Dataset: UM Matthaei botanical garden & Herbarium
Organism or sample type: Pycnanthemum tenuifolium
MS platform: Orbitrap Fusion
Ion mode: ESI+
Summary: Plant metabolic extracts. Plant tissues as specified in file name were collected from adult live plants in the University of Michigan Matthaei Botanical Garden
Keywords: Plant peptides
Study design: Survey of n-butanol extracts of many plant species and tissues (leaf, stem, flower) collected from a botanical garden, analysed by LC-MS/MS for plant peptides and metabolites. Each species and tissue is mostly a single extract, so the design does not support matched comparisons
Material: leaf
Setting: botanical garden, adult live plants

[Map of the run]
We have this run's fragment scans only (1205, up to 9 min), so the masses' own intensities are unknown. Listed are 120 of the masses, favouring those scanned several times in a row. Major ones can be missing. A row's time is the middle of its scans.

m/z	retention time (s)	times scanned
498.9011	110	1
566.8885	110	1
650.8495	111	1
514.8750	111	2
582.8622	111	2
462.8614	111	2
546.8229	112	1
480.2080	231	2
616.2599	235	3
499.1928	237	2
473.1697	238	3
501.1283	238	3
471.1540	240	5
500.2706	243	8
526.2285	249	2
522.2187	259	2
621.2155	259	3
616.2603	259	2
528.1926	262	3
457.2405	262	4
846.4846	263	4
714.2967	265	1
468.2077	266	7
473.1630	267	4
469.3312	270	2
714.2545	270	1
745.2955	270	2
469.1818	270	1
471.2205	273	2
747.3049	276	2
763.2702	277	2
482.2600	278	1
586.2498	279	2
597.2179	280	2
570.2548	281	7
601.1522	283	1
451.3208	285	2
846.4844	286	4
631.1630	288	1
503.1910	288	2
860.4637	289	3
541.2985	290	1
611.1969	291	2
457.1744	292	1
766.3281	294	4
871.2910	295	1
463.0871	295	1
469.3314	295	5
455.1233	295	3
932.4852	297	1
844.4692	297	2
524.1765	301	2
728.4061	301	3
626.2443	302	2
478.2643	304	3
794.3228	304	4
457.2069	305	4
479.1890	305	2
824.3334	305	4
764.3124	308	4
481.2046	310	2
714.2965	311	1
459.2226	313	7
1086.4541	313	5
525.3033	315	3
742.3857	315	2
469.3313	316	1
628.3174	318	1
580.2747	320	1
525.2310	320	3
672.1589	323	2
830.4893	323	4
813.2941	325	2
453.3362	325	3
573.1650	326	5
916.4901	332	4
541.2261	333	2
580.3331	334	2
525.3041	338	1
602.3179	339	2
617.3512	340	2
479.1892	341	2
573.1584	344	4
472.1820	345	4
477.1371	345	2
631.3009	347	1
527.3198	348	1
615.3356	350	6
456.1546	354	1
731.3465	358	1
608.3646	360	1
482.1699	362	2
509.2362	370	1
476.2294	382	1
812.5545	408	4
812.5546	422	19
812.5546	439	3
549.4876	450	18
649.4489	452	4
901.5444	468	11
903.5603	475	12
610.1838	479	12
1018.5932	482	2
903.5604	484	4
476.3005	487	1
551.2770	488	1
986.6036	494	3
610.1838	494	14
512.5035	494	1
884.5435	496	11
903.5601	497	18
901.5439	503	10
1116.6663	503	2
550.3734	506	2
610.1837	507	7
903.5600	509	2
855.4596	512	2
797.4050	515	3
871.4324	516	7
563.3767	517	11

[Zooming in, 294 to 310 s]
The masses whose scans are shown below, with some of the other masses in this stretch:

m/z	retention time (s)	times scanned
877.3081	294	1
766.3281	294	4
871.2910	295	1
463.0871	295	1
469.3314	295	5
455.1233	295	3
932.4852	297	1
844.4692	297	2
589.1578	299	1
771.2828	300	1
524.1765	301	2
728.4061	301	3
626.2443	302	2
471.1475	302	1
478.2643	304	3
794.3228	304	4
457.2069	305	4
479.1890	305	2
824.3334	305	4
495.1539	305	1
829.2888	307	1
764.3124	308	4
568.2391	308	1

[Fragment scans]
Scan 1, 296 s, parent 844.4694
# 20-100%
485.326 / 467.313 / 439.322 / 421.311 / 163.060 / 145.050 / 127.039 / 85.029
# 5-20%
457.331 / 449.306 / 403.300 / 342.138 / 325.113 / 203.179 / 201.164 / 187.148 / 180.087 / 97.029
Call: [M+NH4]+ of C42H66O16; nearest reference CC1CCC2(C(=O)OC3OC(COC4OC(CO)C(O)C(O)C4O)C(O)C(O)C3O)CCC3(C)C(=CCC4C5(C)CCC(O)C(C)(C(=O)O)C5CCC43C)C2C1(C)O, or a close isomer.
Peaks:
- m/z 85.029 C4H5O2+
- m/z 97.029 C5H5O2+
- m/z 127.039 C6H7O3+
- m/z 145.050 C6H9O4+
- m/z 163.060 C6H11O5+
- m/z 180.087 C6H14NO5+
- m/z 325.113 C12H21O10+
- m/z 342.138 C12H24NO10+
- m/z 421.311 C29H41O2+
- m/z 439.322 C29H43O3+
- m/z 449.306 C30H41O3+
- m/z 457.331 C29H45O4+
- m/z 485.326 C30H45O5+

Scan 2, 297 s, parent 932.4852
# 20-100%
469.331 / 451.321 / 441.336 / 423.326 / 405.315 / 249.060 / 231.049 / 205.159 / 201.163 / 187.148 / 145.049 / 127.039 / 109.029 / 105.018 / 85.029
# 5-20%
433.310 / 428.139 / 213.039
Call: Likely formula C45H70O19 ([M+NH4]+, ion C45H74NO19+). Confidence 0.99.
Peaks:
- m/z 85.029 C4H5O2+
- m/z 105.018 C3H5O4+
- m/z 109.029 C6H5O2+
- m/z 127.039 C6H7O3+
- m/z 145.049 C6H9O4+
- m/z 187.148 C14H19+
- m/z 201.163 C15H21+
- m/z 205.159 C14H21O+
- m/z 213.039 C9H9O6+
- m/z 231.049 C9H11O7+
- m/z 249.060 C9H13O8+
- m/z 405.315 C29H41O+
- m/z 423.326 C29H43O2+
- m/z 428.139 C15H26NO13+
- m/z 433.310 C30H41O2+
- m/z 441.336 C29H45O3+
- m/z 451.321 C30H43O3+
- m/z 469.331 C30H45O4+

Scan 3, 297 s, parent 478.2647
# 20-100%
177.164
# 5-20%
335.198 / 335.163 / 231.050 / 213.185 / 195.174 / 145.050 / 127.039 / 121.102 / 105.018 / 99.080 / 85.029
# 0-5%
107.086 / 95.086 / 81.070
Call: Likely formula C22H36O10 ([M+NH4]+, ion C22H40NO10+). Confidence 0.98.
Peaks:
- m/z 81.070 C6H9+
- m/z 85.029 C4H5O2+
- m/z 95.086 C7H11+
- m/z 99.080 C6H11O+
- m/z 105.018 C3H5O4+
- m/z 107.086 C8H11+
- m/z 121.102 C9H13+
- m/z 127.039 C6H7O3+
- m/z 145.050 C6H9O4+
- m/z 177.164 C13H21+
- m/z 195.174 C13H23O+
- m/z 213.185 C13H25O2+
- m/z 231.050 C9H11O7+

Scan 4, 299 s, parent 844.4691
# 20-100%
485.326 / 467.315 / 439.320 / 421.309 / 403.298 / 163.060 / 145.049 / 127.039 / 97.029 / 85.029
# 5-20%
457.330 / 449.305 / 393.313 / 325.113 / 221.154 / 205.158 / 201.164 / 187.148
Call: Level 3: C42H66O16 | [M+NH4]+ | CC1CCC2(C(=O)OC3OC(COC4OC(CO)C(O)C(O)C4O)C(O)C(O)C3O)CCC3(C)C(=CCC4C5(C)CCC(O)C(C)(C(=O)O)C5CCC43C)C2C1(C)O or isomer.
Peaks:
- m/z 85.029 C4H5O2+
- m/z 97.029 C5H5O2+
- m/z 127.039 C6H7O3+
- m/z 145.049 C6H9O4+
- m/z 163.060 C6H11O5+
- m/z 221.154 C14H21O2+
- m/z 325.113 C12H21O10+
- m/z 421.309 C29H41O2+
- m/z 439.320 C29H43O3+
- m/z 449.305 C30H41O3+
- m/z 457.330 C29H45O4+
- m/z 467.315 C30H43O4+
- m/z 485.326 C30H45O5+

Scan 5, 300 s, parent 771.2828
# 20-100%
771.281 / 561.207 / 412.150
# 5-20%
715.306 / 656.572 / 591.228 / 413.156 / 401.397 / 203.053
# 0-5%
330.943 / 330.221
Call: Likely formula C37H48O16 ([M+Na]+, ion C37H48NaO16+). Confidence 0.96.
Candidates for C37H48O16 [M+Na]+, with the chance of each:
- COc1cc(C(OC2OC(CO)C(O)C(O)C2O)C(CO)Oc2c(OC)cc(C3Oc4c(OC)cc(CCCO)cc4C3CO)cc2OC)ccc1O (in silico): 11%
- COc1cc(C(O)C(COC2OC(CO)C(O)C(O)C2O)Oc2c(OC)cc(C3Oc4c(OC)cc(CCCO)cc4C3CO)cc2OC)ccc1O (in silico): 4%
- COc1cc(CC2COC(c3cc(OC)c(OC(CO)C(OC4OC(CO)C(O)C(O)C4O)c4ccc(O)c(OC)c4)c(OC)c3)C2CO)ccc1O (in silico): 3%
- none of these: 82%
Peaks:
- m/z 203.053 C6H12NaO6+
- m/z 330.221 C21H30O3+•
- m/z 561.207 C30H34NaO9+
- m/z 771.281 C37H48NaO16+ precursor

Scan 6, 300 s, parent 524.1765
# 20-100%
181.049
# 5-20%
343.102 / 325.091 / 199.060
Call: Likely formula C24H26O12 ([M+NH4]+, ion C24H30NO12+). Confidence 1.00. Class: Tannins.
Candidates for C24H26O12 [M+NH4]+, with the chance of each:
- COc1cc(C(=O)OCC2OC(Oc3ccccc3C=CC(=O)O)C(O)C(O)C2O)cc(OC)c1O (in silico): 13%
- none of these: 87%
Peaks:
- m/z 181.049 C9H9O4+
- m/z 199.060 C9H11O5+
- m/z 325.091 C15H17O8+
- m/z 343.102 C15H19O9+

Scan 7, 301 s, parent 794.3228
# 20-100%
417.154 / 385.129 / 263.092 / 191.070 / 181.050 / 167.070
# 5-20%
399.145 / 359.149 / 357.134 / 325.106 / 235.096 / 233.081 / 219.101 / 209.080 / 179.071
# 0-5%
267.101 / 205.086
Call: Likely formula C38H48O17 ([M+NH4]+, ion C38H52NO17+). Confidence 0.93.
Peaks:
- m/z 167.070 C9H11O3+
- m/z 179.071 C10H11O3+
- m/z 181.050 C9H9O4+
- m/z 191.070 C11H11O3+
- m/z 205.086 C12H13O3+
- m/z 209.080 C11H13O4+
- m/z 219.101 C13H15O3+
- m/z 233.081 C13H13O4+
- m/z 235.096 C13H15O4+
- m/z 263.092 C14H15O5+
- m/z 267.101 C17H15O3+
- m/z 325.106 C19H17O5+
- m/z 357.134 C20H21O6+
- m/z 359.149 C20H23O6+
- m/z 385.129 C21H21O7+
- m/z 399.145 C22H23O7+
- m/z 417.154 C22H25O8+

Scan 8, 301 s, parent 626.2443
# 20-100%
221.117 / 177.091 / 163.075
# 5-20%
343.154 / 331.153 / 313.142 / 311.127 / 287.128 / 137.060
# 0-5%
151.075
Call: Likely formula C29H36O14 ([M+NH4]+, ion C29H40NO14+). Confidence 0.90.
Candidates for C29H36O14 [M+NH4]+, with the chance of each:
- COc1cc(C2Oc3c(OC)cc(CCCO)cc3C2COC2OC(COC(=O)CC(=O)O)C(O)C(O)C2O)ccc1O (in silico): 19%
- none of these: 81%
Peaks:
- m/z 137.060 C8H9O2+
- m/z 151.075 C9H11O2+
- m/z 163.075 C10H11O2+
- m/z 177.091 C11H13O2+
- m/z 221.117 C13H17O3+
- m/z 287.128 C17H19O4+
- m/z 311.127 C19H19O4+
- m/z 313.142 C19H21O4+
- m/z 331.153 C19H23O5+
- m/z 343.154 C20H23O5+

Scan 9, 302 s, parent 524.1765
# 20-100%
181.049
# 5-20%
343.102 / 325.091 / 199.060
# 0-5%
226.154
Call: Likely formula C24H26O12 ([M+NH4]+, ion C24H30NO12+). Confidence 0.98. Class: Tannins.
Candidates for C24H26O12 [M+NH4]+, with the chance of each:
- COc1cc(C(=O)OCC2OC(Oc3ccccc3C=CC(=O)O)C(O)C(O)C2O)cc(OC)c1O (in silico): 13%
- none of these: 87%
Peaks:
- m/z 181.049 C9H9O4+
- m/z 199.060 C9H11O5+
- m/z 325.091 C15H17O8+
- m/z 343.102 C15H19O9+

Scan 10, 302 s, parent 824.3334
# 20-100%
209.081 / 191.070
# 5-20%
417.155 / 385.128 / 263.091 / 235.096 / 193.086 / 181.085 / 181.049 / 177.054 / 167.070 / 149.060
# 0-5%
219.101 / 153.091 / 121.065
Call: Likely formula C39H50O18 ([M+NH4]+, ion C39H54NO18+). Confidence 0.98. Class: Lignan glycosides.
Candidates for C39H50O18 [M+NH4]+, with the chance of each:
- COc1cc(C2OCC3C(c4cc(OC)c(OC(CO)C(O)c5cc(OC)c(OC6OC(CO)C(O)C(O)C6O)c(OC)c5)c(OC)c4)OCC23)cc(OC)c1O: 9%
- COc1cc(C(O)C(CO)Oc2c(OC)cc(C3OCC4C(c5cc(OC)c(OC6OC(CO)C(O)C(O)C6O)c(OC)c5)OCC34)cc2OC)cc(OC)c1O: 7%
- none of these: 84%
Peaks:
- m/z 121.065 C8H9O+
- m/z 149.060 C9H9O2+
- m/z 153.091 C9H13O2+
- m/z 167.070 C9H11O3+
- m/z 177.054 C10H9O3+
- m/z 181.049 C9H9O4+
- m/z 181.085 C10H13O3+
- m/z 191.070 C11H11O3+
- m/z 193.086 C11H13O3+
- m/z 209.081 C11H13O4+
- m/z 219.101 C13H15O3+
- m/z 235.096 C13H15O4+
- m/z 263.091 C14H15O5+
- m/z 385.128 C21H21O7+
- m/z 417.155 C22H25O8+

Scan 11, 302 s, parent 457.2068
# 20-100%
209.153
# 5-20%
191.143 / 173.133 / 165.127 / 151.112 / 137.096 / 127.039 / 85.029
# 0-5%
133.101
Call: Likely formula C22H32O10 ([M+H]+, ion C22H33O10+). Confidence 0.95. Class: Fatty Acyls.
Candidates for C22H32O10 [M+H]+, with the chance of each:
- CC1=CC(=O)CC(C)(C)C1C=CC(C)OC1OC(COC(=O)CC(=O)O)C(O)C(O)C1O (in silico): 15%
- none of these: 85%
Peaks:
- m/z 85.029 C4H5O2+
- m/z 127.039 C6H7O3+
- m/z 133.101 C10H13+
- m/z 137.096 C9H13O+
- m/z 151.112 C10H15O+
- m/z 165.127 C11H17O+
- m/z 173.133 C13H17+
- m/z 191.143 C13H19O+
- m/z 209.153 C13H21O2+

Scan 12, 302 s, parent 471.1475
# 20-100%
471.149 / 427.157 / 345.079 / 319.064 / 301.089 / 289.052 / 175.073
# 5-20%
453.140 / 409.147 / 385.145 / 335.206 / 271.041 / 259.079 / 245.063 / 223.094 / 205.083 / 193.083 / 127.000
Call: Best ion formula, uncertain: C19H28NaO12+. Confidence 0.61.
Peaks:
- m/z 127.000 C3H4NaO4+
- m/z 175.073 C9H12NaO2+
- m/z 193.083 C9H14NaO3+
- m/z 205.083 C10H14NaO3+
- m/z 223.094 C10H16NaO4+
- m/z 245.063 C8H14NaO7+
- m/z 259.079 C9H16NaO7+
- m/z 271.041 C9H12NaO8+
- m/z 289.052 C9H14NaO9+
- m/z 301.089 C11H18NaO8+
- m/z 319.064 C10H16NaO10+
- m/z 345.079 C12H18NaO10+
- m/z 385.145 C16H26NaO9+
- m/z 409.147 C18H26NaO9+
- m/z 427.157 C18H28NaO10+
- m/z 471.149 C19H28NaO12+ precursor

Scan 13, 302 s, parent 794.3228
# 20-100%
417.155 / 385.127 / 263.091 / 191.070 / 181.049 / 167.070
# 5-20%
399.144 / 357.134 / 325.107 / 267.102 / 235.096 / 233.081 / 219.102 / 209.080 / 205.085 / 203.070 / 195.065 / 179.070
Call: Likely formula C38H48O17 ([M+NH4]+, ion C38H52NO17+). Confidence 0.94.
Peaks:
- m/z 167.070 C9H11O3+
- m/z 179.070 C10H11O3+
- m/z 181.049 C9H9O4+
- m/z 191.070 C11H11O3+
- m/z 195.065 C10H11O4+
- m/z 203.070 C12H11O3+
- m/z 205.085 C12H13O3+
- m/z 209.080 C11H13O4+
- m/z 219.102 C13H15O3+
- m/z 233.081 C13H13O4+
- m/z 235.096 C13H15O4+
- m/z 263.091 C14H15O5+
- m/z 267.102 C17H15O3+
- m/z 325.107 C19H17O5+
- m/z 357.134 C20H21O6+
- m/z 385.127 C21H21O7+
- m/z 399.144 C22H23O7+
- m/z 417.155 C22H25O8+

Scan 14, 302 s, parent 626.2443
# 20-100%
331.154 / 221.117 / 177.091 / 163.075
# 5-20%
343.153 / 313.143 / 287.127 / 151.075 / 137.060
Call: Likely formula C29H36O14 ([M+NH4]+, ion C29H40NO14+). Confidence 0.90.
Candidates for C29H36O14 [M+NH4]+, with the chance of each:
- COc1cc(C2Oc3c(OC)cc(CCCO)cc3C2COC2OC(COC(=O)CC(=O)O)C(O)C(O)C2O)ccc1O (in silico): 19%
- none of these: 81%
Peaks:
- m/z 137.060 C8H9O2+
- m/z 151.075 C9H11O2+
- m/z 163.075 C10H11O2+
- m/z 177.091 C11H13O2+
- m/z 221.117 C13H17O3+
- m/z 287.127 C17H19O4+
- m/z 313.143 C19H21O4+
- m/z 331.154 C19H23O5+
- m/z 343.153 C20H23O5+

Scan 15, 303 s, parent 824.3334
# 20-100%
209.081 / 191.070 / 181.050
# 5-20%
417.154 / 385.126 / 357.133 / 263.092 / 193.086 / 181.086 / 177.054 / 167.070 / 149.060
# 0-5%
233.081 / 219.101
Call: Likely formula C39H50O18 ([M+NH4]+, ion C39H54NO18+). Confidence 0.98.
Candidates for C39H50O18 [M+NH4]+, with the chance of each:
- COc1cc(C2OCC3C(c4cc(OC)c(OC(CO)C(O)c5cc(OC)c(OC6OC(CO)C(O)C(O)C6O)c(OC)c5)c(OC)c4)OCC23)cc(OC)c1O: 9%
- COc1cc(C(O)C(CO)Oc2c(OC)cc(C3OCC4C(c5cc(OC)c(OC6OC(CO)C(O)C(O)C6O)c(OC)c5)OCC34)cc2OC)cc(OC)c1O: 7%
- none of these: 84%
Peaks:
- m/z 149.060 C9H9O2+
- m/z 167.070 C9H11O3+
- m/z 177.054 C10H9O3+
- m/z 181.050 C9H9O4+
- m/z 181.086 C10H13O3+
- m/z 191.070 C11H11O3+
- m/z 193.086 C11H13O3+
- m/z 209.081 C11H13O4+
- m/z 219.101 C13H15O3+
- m/z 233.081 C13H13O4+
- m/z 263.092 C14H15O5+
- m/z 357.133 C20H21O6+
- m/z 417.154 C22H25O8+

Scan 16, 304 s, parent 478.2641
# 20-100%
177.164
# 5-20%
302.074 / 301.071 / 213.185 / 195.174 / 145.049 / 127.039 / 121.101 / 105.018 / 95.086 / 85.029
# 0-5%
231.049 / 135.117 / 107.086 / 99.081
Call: Likely formula C22H36O10 ([M+NH4]+, ion C22H40NO10+). Confidence 0.98.
Peaks:
- m/z 85.029 C4H5O2+
- m/z 95.086 C7H11+
- m/z 99.081 C6H11O+
- m/z 105.018 C3H5O4+
- m/z 107.086 C8H11+
- m/z 121.101 C9H13+
- m/z 127.039 C6H7O3+
- m/z 135.117 C10H15+
- m/z 145.049 C6H9O4+
- m/z 177.164 C13H21+
- m/z 195.174 C13H23O+
- m/z 213.185 C13H25O2+
- m/z 231.049 C9H11O7+

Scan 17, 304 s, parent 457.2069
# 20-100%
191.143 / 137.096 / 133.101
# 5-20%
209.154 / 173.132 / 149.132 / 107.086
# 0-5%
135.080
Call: The ion is C22H33O10+. Confidence 1.00. Class: Fatty Acyls.
Peaks:
- m/z 107.086 C8H11+
- m/z 133.101 C10H13+
- m/z 135.080 C9H11O+
- m/z 137.096 C9H13O+
- m/z 149.132 C11H17+
- m/z 173.132 C13H17+
- m/z 191.143 C13H19O+
- m/z 209.154 C13H21O2+

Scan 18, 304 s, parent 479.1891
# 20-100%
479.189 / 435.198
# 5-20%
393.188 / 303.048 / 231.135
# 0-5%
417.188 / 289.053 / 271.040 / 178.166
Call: Comes out with scan 11, and the two masses fit one molecule, C22H32O10, as [M+H]+ there and [M+Na]+ here. So this ion is probably C22H32NaO10+.
Candidates for C22H32O10 [M+Na]+, with the chance of each:
- CC1=CC(=O)CC(C)(C)C1C=CC(C)OC1OC(COC(=O)CC(=O)O)C(O)C(O)C1O (in silico): 16%
- none of these: 84%
Peaks:
- m/z 231.135 C13H20NaO2+
- m/z 289.053 C9H14NaO9+
- m/z 303.048 C13H12NaO7+
- m/z 393.188 C19H30NaO7+
- m/z 417.188 C21H30NaO7+
- m/z 435.198 C21H32NaO8+
- m/z 479.189 C22H32NaO10+ precursor

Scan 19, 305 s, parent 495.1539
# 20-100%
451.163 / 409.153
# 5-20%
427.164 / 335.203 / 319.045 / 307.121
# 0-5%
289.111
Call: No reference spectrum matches. Ranked ion formulas (unconfirmed): C22H28N2O9P+, score 0.08. Losses from the precursor: CO2 to 451.163, C3H2O3 to 409.153.

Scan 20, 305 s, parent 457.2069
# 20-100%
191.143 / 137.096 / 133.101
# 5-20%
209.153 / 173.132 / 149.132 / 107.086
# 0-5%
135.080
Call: The ion is C22H33O10+. Confidence 1.00. Class: Fatty Acyls.
Peaks:
- m/z 107.086 C8H11+
- m/z 133.101 C10H13+
- m/z 135.080 C9H11O+
- m/z 137.096 C9H13O+
- m/z 149.132 C11H17+
- m/z 173.132 C13H17+
- m/z 191.143 C13H19O+
- m/z 209.153 C13H21O2+

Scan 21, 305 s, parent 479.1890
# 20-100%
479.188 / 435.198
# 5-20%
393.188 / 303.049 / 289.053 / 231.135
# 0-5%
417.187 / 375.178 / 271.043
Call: Comes out with scan 11, and the two masses fit one molecule, C22H32O10, as [M+H]+ there and [M+Na]+ here. So this ion is probably C22H32NaO10+.
Candidates for C22H32O10 [M+Na]+, with the chance of each:
- CC1=CC(=O)CC(C)(C)C1C=CC(C)OC1OC(COC(=O)CC(=O)O)C(O)C(O)C1O (in silico): 16%
- none of these: 84%
Peaks:
- m/z 231.135 C13H20NaO2+
- m/z 271.043 C9H12NaO8+
- m/z 289.053 C9H14NaO9+
- m/z 303.049 C13H12NaO7+
- m/z 375.178 C19H28NaO6+
- m/z 393.188 C19H30NaO7+
- m/z 417.187 C21H30NaO7+
- m/z 435.198 C21H32NaO8+
- m/z 479.188 C22H32NaO10+ precursor

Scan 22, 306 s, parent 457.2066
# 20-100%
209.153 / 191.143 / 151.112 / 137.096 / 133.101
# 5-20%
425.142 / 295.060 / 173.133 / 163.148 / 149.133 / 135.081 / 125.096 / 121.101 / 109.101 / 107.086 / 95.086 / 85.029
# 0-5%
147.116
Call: Likely formula C22H32O10 ([M+H]+, ion C22H33O10+). Confidence 0.95. Class: Fatty Acyls.
Candidates for C22H32O10 [M+H]+, with the chance of each:
- CC1=CC(=O)CC(C)(C)C1C=CC(C)OC1OC(COC(=O)CC(=O)O)C(O)C(O)C1O (in silico): 19%
- none of these: 81%
Peaks:
- m/z 85.029 C4H5O2+
- m/z 95.086 C7H11+
- m/z 107.086 C8H11+
- m/z 109.101 C8H13+
- m/z 121.101 C9H13+
- m/z 125.096 C8H13O+
- m/z 133.101 C10H13+
- m/z 135.081 C9H11O+
- m/z 137.096 C9H13O+
- m/z 147.116 C11H15+
- m/z 149.133 C11H17+
- m/z 151.112 C10H15O+
- m/z 163.148 C12H19+
- m/z 173.133 C13H17+
- m/z 191.143 C13H19O+
- m/z 209.153 C13H21O2+

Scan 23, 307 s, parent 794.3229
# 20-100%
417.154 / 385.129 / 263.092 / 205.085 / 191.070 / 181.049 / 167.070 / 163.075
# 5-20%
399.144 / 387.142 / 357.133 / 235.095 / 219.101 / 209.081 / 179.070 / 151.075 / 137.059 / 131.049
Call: [M+NH4]+ of C38H48O17; a weak lead is COc1cc(C(O)C(CO)Oc2c(OC)cc(C3OC(c4cc(OC)c(O)c(OC)c4)C4COCC34)cc2OC)ccc1OC1OC(CO)C(O)C(O)C1O or something close to it. Confidence 0.51. Class: Lignan glycosides.
Peaks:
- m/z 131.049 C9H7O+
- m/z 137.059 C8H9O2+
- m/z 151.075 C9H11O2+
- m/z 163.075 C10H11O2+
- m/z 167.070 C9H11O3+
- m/z 179.070 C10H11O3+
- m/z 181.049 C9H9O4+
- m/z 191.070 C11H11O3+
- m/z 205.085 C12H13O3+
- m/z 209.081 C11H13O4+
- m/z 219.101 C13H15O3+
- m/z 263.092 C14H15O5+
- m/z 357.133 C20H21O6+
- m/z 385.129 C21H21O7+
- m/z 399.144 C22H23O7+
- m/z 417.154 C22H25O8+

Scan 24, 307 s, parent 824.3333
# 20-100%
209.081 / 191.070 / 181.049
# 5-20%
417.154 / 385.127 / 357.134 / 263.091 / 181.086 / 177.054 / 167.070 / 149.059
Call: Likely formula C39H50O18 ([M+NH4]+, ion C39H54NO18+). Confidence 0.98.
Candidates for C39H50O18 [M+NH4]+, with the chance of each:
- COc1cc(C2OCC3C(c4cc(OC)c(OC(CO)C(O)c5cc(OC)c(OC6OC(CO)C(O)C(O)C6O)c(OC)c5)c(OC)c4)OCC23)cc(OC)c1O: 9%
- COc1cc(C(O)C(CO)Oc2c(OC)cc(C3OCC4C(c5cc(OC)c(OC6OC(CO)C(O)C(O)C6O)c(OC)c5)OCC34)cc2OC)cc(OC)c1O: 7%
- none of these: 84%
Peaks:
- m/z 149.059 C9H9O2+
- m/z 167.070 C9H11O3+
- m/z 177.054 C10H9O3+
- m/z 181.049 C9H9O4+
- m/z 181.086 C10H13O3+
- m/z 191.070 C11H11O3+
- m/z 209.081 C11H13O4+
- m/z 263.091 C14H15O5+
- m/z 357.134 C20H21O6+
- m/z 385.127 C21H21O7+
- m/z 417.154 C22H25O8+

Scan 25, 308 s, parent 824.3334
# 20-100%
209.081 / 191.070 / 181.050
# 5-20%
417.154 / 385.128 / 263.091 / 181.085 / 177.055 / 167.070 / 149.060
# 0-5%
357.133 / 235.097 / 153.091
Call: Likely formula C39H50O18 ([M+NH4]+, ion C39H54NO18+). Confidence 0.98. Class: Lignan glycosides.
Candidates for C39H50O18 [M+NH4]+, with the chance of each:
- COc1cc(C2OCC3C(c4cc(OC)c(OC(CO)C(O)c5cc(OC)c(OC6OC(CO)C(O)C(O)C6O)c(OC)c5)c(OC)c4)OCC23)cc(OC)c1O: 9%
- COc1cc(C(O)C(CO)Oc2c(OC)cc(C3OCC4C(c5cc(OC)c(OC6OC(CO)C(O)C(O)C6O)c(OC)c5)OCC34)cc2OC)cc(OC)c1O: 7%
- none of these: 84%
Peaks:
- m/z 149.060 C9H9O2+
- m/z 153.091 C9H13O2+
- m/z 167.070 C9H11O3+
- m/z 177.055 C10H9O3+
- m/z 181.050 C9H9O4+
- m/z 181.085 C10H13O3+
- m/z 191.070 C11H11O3+
- m/z 209.081 C11H13O4+
- m/z 235.097 C13H15O4+
- m/z 263.091 C14H15O5+
- m/z 357.133 C20H21O6+
- m/z 385.128 C21H21O7+
- m/z 417.154 C22H25O8+

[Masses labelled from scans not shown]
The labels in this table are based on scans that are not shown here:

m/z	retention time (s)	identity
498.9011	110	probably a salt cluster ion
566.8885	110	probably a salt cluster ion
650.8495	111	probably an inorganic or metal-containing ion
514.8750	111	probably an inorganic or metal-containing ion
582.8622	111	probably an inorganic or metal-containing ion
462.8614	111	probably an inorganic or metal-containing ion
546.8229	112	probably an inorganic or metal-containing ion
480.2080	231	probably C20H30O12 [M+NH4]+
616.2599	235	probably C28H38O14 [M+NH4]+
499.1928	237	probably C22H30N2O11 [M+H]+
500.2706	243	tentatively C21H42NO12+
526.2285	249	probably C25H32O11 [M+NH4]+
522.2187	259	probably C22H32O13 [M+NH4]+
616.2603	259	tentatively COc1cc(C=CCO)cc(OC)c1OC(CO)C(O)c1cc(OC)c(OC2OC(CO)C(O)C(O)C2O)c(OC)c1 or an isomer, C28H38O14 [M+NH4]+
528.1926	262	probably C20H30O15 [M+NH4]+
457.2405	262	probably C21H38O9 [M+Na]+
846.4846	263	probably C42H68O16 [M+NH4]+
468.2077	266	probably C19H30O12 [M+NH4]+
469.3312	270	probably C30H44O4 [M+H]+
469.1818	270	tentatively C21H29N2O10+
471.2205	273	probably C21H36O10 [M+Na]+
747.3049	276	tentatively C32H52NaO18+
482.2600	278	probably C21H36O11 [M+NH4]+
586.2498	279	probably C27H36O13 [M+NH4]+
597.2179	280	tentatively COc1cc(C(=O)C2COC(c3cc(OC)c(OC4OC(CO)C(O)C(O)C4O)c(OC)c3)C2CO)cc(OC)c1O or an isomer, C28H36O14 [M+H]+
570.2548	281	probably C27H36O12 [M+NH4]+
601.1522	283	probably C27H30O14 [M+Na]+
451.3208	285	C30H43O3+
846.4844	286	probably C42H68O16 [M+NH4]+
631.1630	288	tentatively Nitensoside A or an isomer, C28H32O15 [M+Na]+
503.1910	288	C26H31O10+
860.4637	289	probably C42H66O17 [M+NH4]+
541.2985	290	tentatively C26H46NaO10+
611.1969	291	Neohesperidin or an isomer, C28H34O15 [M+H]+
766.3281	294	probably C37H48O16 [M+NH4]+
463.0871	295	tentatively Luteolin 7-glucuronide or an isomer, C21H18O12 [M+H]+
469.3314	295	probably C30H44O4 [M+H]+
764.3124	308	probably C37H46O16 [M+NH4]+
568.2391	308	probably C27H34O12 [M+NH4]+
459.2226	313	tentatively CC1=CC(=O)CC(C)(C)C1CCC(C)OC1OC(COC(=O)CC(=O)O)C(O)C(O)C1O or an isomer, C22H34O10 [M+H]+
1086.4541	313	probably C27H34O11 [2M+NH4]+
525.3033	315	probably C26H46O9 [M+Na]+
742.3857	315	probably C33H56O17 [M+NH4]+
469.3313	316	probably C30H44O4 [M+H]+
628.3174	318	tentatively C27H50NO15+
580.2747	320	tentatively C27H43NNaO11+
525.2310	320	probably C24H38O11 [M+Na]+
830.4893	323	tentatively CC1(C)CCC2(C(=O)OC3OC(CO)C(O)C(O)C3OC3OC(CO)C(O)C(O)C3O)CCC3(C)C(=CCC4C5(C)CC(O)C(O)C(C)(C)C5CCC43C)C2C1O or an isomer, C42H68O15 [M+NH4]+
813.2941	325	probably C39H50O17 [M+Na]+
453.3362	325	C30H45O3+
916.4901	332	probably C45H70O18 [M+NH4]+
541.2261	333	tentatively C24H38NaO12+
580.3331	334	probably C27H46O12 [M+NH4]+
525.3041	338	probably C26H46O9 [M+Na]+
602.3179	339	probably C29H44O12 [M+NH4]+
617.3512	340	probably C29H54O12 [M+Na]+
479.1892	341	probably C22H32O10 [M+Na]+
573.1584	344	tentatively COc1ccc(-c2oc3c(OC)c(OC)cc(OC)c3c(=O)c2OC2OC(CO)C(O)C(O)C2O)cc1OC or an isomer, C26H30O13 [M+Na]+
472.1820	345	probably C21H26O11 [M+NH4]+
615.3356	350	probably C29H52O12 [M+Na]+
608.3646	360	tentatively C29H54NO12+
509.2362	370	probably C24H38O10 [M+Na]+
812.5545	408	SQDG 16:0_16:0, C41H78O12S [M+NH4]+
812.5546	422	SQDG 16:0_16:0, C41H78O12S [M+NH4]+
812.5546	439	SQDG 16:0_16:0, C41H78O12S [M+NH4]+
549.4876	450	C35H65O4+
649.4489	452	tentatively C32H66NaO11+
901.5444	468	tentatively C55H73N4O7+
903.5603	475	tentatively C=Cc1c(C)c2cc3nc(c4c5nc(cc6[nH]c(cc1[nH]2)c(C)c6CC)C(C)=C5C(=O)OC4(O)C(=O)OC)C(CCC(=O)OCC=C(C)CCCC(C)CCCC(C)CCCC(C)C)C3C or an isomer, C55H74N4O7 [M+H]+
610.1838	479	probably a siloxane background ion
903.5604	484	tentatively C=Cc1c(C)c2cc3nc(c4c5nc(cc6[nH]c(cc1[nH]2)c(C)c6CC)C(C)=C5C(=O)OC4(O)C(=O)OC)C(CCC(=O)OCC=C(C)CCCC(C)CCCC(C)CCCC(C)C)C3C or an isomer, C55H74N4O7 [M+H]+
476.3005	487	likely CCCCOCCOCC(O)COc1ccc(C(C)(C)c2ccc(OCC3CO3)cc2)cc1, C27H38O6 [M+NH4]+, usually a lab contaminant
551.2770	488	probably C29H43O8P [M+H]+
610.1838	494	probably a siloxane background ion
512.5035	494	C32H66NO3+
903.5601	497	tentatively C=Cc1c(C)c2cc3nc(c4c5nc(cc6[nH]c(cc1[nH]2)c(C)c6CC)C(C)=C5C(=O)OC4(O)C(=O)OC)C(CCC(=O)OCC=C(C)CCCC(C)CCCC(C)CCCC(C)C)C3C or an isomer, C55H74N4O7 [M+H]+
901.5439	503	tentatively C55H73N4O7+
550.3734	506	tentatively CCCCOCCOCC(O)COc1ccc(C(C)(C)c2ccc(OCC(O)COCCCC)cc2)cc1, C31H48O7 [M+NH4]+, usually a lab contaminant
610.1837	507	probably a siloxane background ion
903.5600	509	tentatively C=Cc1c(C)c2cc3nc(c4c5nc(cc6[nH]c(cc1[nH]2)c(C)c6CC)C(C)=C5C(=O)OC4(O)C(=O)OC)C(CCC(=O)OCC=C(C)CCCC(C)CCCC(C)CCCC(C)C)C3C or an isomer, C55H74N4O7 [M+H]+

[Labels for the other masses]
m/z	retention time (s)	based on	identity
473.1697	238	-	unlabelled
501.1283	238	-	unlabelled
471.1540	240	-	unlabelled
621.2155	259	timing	probably [M+Na]+ of the molecule that gives 616.2603 (C28H38O14)
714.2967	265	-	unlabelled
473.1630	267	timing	probably [M+Na]+ of the molecule that gives 468.2077 (C19H30O12)
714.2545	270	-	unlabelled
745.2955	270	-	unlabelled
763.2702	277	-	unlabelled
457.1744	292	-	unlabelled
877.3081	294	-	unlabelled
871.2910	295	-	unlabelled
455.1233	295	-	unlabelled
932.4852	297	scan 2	probably C45H70O19 [M+NH4]+
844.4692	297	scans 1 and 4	tentatively CC1CCC2(C(=O)OC3OC(COC4OC(CO)C(O)C(O)C4O)C(O)C(O)C3O)CCC3(C)C(=CCC4C5(C)CCC(O)C(C)(C(=O)O)C5CCC43C)C2C1(C)O or an isomer, C42H66O16 [M+NH4]+
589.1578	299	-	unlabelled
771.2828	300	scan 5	probably C37H48O16 [M+Na]+
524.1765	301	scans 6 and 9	probably C24H26O12 [M+NH4]+
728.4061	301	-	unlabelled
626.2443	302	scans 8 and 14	probably C29H36O14 [M+NH4]+
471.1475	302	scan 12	tentatively C19H28NaO12+
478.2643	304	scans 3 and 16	probably C22H36O10 [M+NH4]+
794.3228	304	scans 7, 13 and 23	tentatively COc1cc(C(O)C(CO)Oc2c(OC)cc(C3OC(c4cc(OC)c(O)c(OC)c4)C4COCC34)cc2OC)ccc1OC1OC(CO)C(O)C(O)C1O or an isomer, C38H48O17 [M+NH4]+
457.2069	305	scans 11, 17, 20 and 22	probably C22H32O10 [M+H]+
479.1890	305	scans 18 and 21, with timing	probably [M+Na]+ of the molecule that gives 457.2069 (C22H32O10)
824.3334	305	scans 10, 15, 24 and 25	probably C39H50O18 [M+NH4]+
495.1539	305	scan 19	unlabelled
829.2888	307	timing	probably [M+Na]+ of the molecule that gives 824.3334 (C39H50O18)
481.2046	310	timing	probably [M+Na]+ of the molecule that gives 459.2226 (C22H34O10)
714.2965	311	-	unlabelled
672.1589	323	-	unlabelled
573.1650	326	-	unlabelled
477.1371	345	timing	probably [M+Na]+ of the molecule that gives 472.1820 (C21H26O11)
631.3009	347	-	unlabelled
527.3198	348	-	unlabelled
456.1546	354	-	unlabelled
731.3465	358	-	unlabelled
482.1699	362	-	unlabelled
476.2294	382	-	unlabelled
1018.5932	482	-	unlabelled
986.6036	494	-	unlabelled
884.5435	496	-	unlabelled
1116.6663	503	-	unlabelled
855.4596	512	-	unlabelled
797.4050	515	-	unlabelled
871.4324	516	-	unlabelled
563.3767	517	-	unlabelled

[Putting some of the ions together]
- At 259 s, 2 masses probably come from one molecule, tentatively COc1cc(C=CCO)cc(OC)c1OC(CO)C(O)c1cc(OC)c(OC2OC(CO)C(O)C(O)C2O)c(OC)c1 or an isomer (C28H38O14): 616.2603 [M+NH4]+ and 621.2155 [M+Na]+.
- At 266 s, 2 masses probably come from one molecule, C19H30O12: 468.2077 [M+NH4]+ and 473.1630 [M+Na]+.
- At 305 s, 2 masses probably come from one molecule, C22H32O10: 457.2069 [M+H]+ and 479.1890 [M+Na]+.
- At 305 s, 2 masses probably come from one molecule, C39H50O18: 824.3334 [M+NH4]+ and 829.2888 [M+Na]+.
- At 313 s, 2 masses probably come from one molecule, tentatively CC1=CC(=O)CC(C)(C)C1CCC(C)OC1OC(COC(=O)CC(=O)O)C(O)C(O)C1O or an isomer (C22H34O10): 459.2226 [M+H]+ and 481.2046 [M+Na]+.
- At 345 s, 2 masses probably come from one molecule, C21H26O11: 472.1820 [M+NH4]+ and 477.1371 [M+Na]+.